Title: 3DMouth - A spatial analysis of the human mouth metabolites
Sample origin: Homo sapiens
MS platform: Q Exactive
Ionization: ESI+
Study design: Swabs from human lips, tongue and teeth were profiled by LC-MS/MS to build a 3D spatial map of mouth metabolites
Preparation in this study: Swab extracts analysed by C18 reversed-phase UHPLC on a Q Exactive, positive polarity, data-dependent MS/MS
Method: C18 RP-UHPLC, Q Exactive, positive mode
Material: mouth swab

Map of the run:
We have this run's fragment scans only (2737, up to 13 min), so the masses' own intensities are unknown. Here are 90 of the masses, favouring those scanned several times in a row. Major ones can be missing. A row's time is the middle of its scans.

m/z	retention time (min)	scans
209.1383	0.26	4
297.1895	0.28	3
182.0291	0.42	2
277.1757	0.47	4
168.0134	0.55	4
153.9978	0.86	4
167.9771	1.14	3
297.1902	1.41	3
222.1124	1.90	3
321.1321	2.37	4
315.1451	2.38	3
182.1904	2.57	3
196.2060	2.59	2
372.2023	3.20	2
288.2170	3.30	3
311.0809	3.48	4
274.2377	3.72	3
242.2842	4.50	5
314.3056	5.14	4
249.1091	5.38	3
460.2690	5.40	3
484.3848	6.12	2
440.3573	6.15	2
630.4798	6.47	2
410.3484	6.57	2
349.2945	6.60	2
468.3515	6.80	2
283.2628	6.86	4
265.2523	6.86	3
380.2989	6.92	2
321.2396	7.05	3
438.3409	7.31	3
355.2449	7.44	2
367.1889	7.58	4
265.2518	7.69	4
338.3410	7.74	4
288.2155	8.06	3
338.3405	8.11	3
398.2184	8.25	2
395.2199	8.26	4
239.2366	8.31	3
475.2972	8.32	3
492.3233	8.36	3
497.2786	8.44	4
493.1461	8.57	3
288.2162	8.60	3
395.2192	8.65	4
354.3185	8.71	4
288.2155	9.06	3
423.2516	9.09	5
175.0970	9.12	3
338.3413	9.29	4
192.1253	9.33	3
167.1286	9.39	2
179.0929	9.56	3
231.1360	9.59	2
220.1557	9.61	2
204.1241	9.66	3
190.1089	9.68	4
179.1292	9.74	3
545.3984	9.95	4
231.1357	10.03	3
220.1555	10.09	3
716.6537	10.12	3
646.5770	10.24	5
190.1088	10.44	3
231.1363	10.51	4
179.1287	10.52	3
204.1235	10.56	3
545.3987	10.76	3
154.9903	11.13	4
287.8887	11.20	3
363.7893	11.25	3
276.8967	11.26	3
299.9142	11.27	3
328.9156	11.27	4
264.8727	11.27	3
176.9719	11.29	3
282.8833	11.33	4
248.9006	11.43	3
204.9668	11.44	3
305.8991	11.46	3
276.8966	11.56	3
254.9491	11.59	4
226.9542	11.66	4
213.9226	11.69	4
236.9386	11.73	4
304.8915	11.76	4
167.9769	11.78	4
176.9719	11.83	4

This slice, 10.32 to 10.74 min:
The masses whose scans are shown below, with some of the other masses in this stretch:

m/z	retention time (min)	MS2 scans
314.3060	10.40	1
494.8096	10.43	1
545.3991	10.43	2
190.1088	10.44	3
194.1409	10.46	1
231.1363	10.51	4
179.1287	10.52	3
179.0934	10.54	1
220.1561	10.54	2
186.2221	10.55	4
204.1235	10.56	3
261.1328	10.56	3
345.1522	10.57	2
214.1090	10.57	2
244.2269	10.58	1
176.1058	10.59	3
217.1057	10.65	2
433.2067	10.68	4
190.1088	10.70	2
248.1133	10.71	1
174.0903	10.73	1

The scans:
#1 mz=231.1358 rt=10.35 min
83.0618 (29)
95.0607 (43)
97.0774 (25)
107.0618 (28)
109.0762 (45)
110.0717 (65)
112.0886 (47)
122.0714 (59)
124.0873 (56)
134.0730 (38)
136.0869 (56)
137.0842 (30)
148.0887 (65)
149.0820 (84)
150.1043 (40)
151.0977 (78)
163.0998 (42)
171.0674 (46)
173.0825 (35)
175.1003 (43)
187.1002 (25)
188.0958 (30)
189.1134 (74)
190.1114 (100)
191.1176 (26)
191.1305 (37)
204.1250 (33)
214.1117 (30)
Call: Precursor loses HCN to 204.1250. Low-mass fragments fit 136.0869 C7H10N3+, 124.0873 C6H10N3+, 122.0714 C6H8N3+, 110.0717 C5H8N3+, 109.0762 C6H9N2+, 97.0774 C5H9N2+, 95.0607 C5H7N2+. Formula: undetermined. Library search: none.

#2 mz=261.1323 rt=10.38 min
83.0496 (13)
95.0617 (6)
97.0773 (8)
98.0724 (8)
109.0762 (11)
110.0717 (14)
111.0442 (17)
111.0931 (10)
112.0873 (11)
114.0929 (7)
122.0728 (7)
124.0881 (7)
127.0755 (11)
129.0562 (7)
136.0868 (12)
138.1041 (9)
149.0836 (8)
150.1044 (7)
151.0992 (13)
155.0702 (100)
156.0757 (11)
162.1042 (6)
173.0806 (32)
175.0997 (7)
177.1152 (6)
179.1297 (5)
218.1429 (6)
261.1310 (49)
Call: Ion formula probably C12H21O6+. Estimated probability 0.56.
Candidates for C12H22O7 [M+H-H2O]+, with the chance of each:
O=C(CCCCC(=O)OCCOCCO)OCCO, p=0.20
6-[2-[2-(2-hydroxyethoxy)ethoxy]ethoxy]-6-oxohexanoic acid, O=C(O)CCCCC(=O)OCCOCCOCCO, p=0.10
other, p=0.70
Assigned peaks:
83.0496 C5H7O+
111.0442 C6H7O2+
127.0755 C7H11O2+
129.0562 C6H9O3+
179.1297 C8H19O4+ (C4H2O2 lost)

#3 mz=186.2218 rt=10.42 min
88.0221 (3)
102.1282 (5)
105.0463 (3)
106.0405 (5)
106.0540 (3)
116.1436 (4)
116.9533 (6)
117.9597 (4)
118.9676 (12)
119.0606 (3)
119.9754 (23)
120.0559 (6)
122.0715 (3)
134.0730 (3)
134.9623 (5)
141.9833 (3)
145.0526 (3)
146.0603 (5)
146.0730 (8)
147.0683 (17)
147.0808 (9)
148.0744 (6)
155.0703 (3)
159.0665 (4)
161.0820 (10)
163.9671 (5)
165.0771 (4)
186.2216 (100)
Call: Ion formula probably C12H28N+.

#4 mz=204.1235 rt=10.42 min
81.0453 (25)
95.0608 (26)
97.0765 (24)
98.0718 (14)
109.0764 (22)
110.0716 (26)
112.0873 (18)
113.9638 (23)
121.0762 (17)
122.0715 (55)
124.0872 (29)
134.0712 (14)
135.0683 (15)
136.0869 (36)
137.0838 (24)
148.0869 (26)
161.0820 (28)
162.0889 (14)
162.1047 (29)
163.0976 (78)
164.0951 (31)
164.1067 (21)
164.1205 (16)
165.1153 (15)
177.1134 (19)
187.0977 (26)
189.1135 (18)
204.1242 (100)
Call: Ion formula probably C9H18NO4+. This spectrum alone may not be enough to confirm it.

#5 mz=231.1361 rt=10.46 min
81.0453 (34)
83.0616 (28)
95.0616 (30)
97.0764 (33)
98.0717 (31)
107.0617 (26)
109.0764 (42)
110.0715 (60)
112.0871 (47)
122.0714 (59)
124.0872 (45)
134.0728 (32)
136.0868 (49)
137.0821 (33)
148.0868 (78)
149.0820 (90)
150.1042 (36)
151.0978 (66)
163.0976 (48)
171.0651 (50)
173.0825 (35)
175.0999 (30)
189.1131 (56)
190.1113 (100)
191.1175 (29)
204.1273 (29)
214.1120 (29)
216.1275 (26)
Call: Low-mass fragments fit 124.0872 C6H10N3+, 122.0714 C6H8N3+, 112.0871 C5H10N3+, 110.0715 C5H8N3+, 109.0764 C6H9N2+, 98.0717 C4H8N3+, 97.0764 C5H9N2+, 95.0616 C5H7N2+, 83.0616 C4H7N2+, 81.0453 C4H5N2+. Formula: undetermined. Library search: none.

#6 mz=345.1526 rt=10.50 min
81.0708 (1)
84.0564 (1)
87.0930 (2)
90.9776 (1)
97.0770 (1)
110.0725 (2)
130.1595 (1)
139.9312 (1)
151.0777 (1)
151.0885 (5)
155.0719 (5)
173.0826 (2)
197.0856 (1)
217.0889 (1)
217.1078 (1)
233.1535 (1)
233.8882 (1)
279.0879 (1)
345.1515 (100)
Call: Low-mass fragments fit 130.1595 C8H20N+, 97.0770 C5H9N2+, 87.0930 C4H11N2+, 81.0708 C6H9+. Formula: undetermined. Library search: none.

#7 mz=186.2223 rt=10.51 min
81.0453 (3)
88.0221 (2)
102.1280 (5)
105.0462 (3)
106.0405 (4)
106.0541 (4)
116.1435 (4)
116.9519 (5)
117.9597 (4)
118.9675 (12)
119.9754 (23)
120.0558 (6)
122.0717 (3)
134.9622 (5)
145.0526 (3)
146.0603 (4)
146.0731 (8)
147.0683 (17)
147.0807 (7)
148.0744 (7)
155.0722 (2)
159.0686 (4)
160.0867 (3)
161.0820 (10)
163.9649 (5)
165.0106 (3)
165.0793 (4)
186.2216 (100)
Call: Ion formula probably C12H28N+.

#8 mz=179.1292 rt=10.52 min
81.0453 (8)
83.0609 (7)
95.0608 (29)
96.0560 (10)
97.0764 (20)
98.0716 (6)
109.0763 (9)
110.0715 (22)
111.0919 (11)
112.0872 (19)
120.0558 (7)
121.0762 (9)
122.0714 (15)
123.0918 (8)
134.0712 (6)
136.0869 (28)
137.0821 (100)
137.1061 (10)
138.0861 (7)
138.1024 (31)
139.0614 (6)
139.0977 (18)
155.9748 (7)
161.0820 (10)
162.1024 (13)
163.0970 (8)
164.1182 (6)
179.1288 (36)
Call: Composition C9H15N4+; not identified further. This scan alone may not settle the call. Estimated probability 0.96.
Assigned peaks:
81.0453 C4H5N2+ (C5H10N2 lost)
83.0609 C4H7N2+ (C5H8N2 lost)
95.0608 C5H7N2+ (C4H8N2 lost)
96.0560 C4H6N3+ (C5H9N lost)
97.0764 C5H9N2+ (C4H6N2 lost)
98.0716 C4H8N3+ (C5H7N lost)
109.0763 C6H9N2+ (C3H6N2 lost)
110.0715 C5H8N3+ (C4H7N lost)
111.0919 C6H11N2+ (C3H4N2 lost)
112.0872 C5H10N3+ (C4H5N lost)
120.0558 C6H6N3+ (C3H9N lost)
121.0762 C7H9N2+ (C2H6N2 lost)
122.0714 C6H8N3+ (C3H7N lost)
123.0918 C7H11N2+ (C2H4N2 lost)
134.0712 C7H8N3+ (C2H7N lost)
136.0869 C7H10N3+ (C2H5N lost)
137.0821 C6H9N4+ (C3H6 lost)
139.0977 C6H11N4+ (C3H4 lost)
179.1288 precursor

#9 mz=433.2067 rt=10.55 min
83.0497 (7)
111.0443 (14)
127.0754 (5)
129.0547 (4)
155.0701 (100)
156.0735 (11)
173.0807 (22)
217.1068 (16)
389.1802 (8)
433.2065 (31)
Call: Composition C20H33O10+; not identified further. Another ion of the same compound would help confirm this.

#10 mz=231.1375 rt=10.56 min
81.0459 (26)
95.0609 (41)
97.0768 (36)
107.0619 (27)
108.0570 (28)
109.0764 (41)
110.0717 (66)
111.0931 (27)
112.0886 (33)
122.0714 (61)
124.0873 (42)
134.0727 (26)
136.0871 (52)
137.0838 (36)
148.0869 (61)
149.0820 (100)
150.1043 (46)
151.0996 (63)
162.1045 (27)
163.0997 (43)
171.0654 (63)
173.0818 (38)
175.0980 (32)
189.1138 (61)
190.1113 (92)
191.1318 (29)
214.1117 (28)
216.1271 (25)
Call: Precursor loses NH3 to 214.1117. Low-mass fragments fit 124.0873 C6H10N3+, 111.0931 C6H11N2+, 110.0717 C5H8N3+, 109.0764 C6H9N2+, 97.0768 C5H9N2+, 95.0609 C5H7N2+, 81.0459 C4H5N2+. Formula: undetermined. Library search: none.

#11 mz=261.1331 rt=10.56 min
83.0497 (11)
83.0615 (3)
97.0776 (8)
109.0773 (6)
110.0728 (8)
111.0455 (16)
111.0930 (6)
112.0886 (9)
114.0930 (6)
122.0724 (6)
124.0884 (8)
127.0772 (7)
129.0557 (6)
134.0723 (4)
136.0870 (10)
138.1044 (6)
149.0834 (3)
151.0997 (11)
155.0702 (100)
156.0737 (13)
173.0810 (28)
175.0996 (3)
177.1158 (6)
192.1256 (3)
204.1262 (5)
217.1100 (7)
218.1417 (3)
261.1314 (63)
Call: Low-mass fragments fit 136.0870 C7H10N3+, 129.0557 C6H9O3+, 111.0930 C6H11N2+, 111.0455 C6H7O2+, 109.0773 C6H9N2+, 83.0497 C5H7O+. Formula: undetermined. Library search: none.

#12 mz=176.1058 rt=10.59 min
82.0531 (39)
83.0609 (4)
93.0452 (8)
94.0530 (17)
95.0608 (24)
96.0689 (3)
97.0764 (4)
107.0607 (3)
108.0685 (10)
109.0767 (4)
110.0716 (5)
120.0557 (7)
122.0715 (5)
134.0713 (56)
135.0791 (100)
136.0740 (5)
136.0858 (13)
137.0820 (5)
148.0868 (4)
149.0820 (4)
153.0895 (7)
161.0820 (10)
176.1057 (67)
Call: Low-mass fragments fit 134.0713 C7H8N3+, 122.0715 C6H8N3+, 120.0557 C6H6N3+. Formula: undetermined. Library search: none.

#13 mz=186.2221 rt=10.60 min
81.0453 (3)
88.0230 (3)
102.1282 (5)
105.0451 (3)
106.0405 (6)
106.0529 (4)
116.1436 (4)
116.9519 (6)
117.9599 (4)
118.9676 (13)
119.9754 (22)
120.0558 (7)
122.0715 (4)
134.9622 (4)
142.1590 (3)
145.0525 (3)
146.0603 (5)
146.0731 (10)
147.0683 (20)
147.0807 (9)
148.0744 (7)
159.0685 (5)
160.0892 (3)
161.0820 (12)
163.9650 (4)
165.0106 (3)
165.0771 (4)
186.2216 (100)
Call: Ion formula probably C12H28N+.

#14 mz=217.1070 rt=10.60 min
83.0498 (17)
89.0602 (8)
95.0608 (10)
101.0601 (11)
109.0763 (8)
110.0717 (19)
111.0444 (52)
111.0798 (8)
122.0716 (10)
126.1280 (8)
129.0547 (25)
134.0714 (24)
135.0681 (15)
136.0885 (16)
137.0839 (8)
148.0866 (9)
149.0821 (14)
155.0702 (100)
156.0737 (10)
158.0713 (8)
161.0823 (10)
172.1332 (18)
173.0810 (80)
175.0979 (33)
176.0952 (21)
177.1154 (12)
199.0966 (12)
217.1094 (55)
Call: Precursor loses H2O to 199.0966. Low-mass fragments fit 158.0713 C9H8N3+, 134.0714 C7H8N3+, 122.0716 C6H8N3+, 110.0717 C5H8N3+, 109.0763 C6H9N2+, 95.0608 C5H7N2+, 89.0602 C4H9O2+, 83.0498 C5H7O+. Formula: undetermined. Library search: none.

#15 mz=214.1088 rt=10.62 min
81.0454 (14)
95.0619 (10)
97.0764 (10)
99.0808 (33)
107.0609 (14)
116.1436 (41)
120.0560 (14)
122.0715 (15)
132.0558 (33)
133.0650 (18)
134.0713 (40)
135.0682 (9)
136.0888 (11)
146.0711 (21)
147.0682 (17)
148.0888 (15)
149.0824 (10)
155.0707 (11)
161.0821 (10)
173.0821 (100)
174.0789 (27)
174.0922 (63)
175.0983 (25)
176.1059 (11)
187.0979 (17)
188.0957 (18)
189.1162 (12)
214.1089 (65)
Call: Composition C11H12N5+; not identified further. This scan alone may not settle the call.

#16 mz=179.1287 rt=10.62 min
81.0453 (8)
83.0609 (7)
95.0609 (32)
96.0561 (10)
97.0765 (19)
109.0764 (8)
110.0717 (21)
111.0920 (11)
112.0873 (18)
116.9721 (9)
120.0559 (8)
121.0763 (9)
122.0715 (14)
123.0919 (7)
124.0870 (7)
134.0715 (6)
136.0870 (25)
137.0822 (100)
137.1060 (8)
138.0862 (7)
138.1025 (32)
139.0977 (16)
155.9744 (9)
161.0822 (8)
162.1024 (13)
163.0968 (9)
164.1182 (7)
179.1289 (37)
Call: Ion formula probably C9H15N4+. This scan alone may not settle the call. Estimated probability 0.88.
Assigned peaks:
81.0453 C4H5N2+ (C5H10N2 lost)
83.0609 C4H7N2+ (C5H8N2 lost)
95.0609 C5H7N2+ (C4H8N2 lost)
96.0561 C4H6N3+ (C5H9N lost)
97.0765 C5H9N2+ (C4H6N2 lost)
109.0764 C6H9N2+ (C3H6N2 lost)
110.0717 C5H8N3+ (C4H7N lost)
111.0920 C6H11N2+ (C3H4N2 lost)
112.0873 C5H10N3+ (C4H5N lost)
120.0559 C6H6N3+ (C3H9N lost)
121.0763 C7H9N2+ (C2H6N2 lost)
122.0715 C6H8N3+ (C3H7N lost)
123.0919 C7H11N2+ (C2H4N2 lost)
124.0870 C6H10N3+ (C3H5N lost)
134.0715 C7H8N3+ (C2H7N lost)
136.0870 C7H10N3+ (C2H5N lost)
137.0822 C6H9N4+ (C3H6 lost)
138.1025 C7H12N3+ (C2H3N lost)
139.0977 C6H11N4+ (C3H4 lost)
179.1289 precursor

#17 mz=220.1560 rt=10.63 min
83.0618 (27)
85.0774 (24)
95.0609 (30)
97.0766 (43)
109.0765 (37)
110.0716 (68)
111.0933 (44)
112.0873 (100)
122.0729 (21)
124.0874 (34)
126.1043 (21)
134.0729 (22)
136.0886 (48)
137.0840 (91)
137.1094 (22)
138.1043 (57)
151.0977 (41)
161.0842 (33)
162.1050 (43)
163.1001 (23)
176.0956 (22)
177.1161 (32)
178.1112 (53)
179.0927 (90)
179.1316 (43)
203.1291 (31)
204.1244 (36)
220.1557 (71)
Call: Ion formula probably C11H18N5+. Another ion of the same compound would help confirm this. Estimated probability 0.89.
Assigned peaks:
83.0618 C4H7N2+
85.0774 C4H9N2+
95.0609 C5H7N2+
97.0766 C5H9N2+
109.0765 C6H9N2+
110.0716 C5H8N3+
112.0873 C5H10N3+
122.0729 C6H8N3+ (C5H10N2 lost)
124.0874 C6H10N3+ (C5H8N2 lost)
126.1043 C6H12N3+ (C5H6N2 lost)
134.0729 C7H8N3+ (C4H10N2 lost)
136.0886 C7H10N3+ (C4H8N2 lost)
138.1043 C7H12N3+ (C4H6N2 lost)
151.0977 C7H11N4+ (C4H7N lost)
204.1244 C10H14N5+ (CH4 lost)
220.1557 precursor

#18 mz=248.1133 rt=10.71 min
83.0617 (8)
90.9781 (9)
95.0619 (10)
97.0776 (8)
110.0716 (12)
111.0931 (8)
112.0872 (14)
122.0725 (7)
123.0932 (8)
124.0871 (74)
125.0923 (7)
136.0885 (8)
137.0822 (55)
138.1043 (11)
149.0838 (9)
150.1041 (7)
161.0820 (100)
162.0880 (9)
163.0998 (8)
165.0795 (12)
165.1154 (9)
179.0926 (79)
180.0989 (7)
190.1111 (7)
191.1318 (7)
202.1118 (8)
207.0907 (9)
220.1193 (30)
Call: Ion formula probably C11H14N5O2+.

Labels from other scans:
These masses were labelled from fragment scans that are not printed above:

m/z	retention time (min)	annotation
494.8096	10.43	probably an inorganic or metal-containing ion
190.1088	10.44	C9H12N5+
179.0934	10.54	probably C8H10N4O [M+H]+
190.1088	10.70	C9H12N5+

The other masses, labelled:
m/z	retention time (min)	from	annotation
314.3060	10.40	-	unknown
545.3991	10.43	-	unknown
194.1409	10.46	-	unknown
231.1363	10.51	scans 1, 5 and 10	unknown
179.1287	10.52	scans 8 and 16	probably C9H15N4+
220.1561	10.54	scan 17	tentatively C11H18N5+
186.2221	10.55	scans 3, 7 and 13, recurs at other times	tentatively C12H28N+ (perhaps background, or a peak's tail)
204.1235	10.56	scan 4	tentatively C9H18NO4+
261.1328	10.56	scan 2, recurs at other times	tentatively C12H21O6+ (perhaps background, or a peak's tail)
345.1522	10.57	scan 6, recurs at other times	unknown (perhaps background, or a peak's tail)
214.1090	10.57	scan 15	probably C11H12N5+
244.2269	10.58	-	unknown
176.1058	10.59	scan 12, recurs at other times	unknown (perhaps background, or a peak's tail)
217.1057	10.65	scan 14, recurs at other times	unknown (perhaps background, or a peak's tail)
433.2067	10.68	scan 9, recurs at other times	probably C20H33O10+ (perhaps background, or a peak's tail)
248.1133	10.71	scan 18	tentatively C11H14N5O2+
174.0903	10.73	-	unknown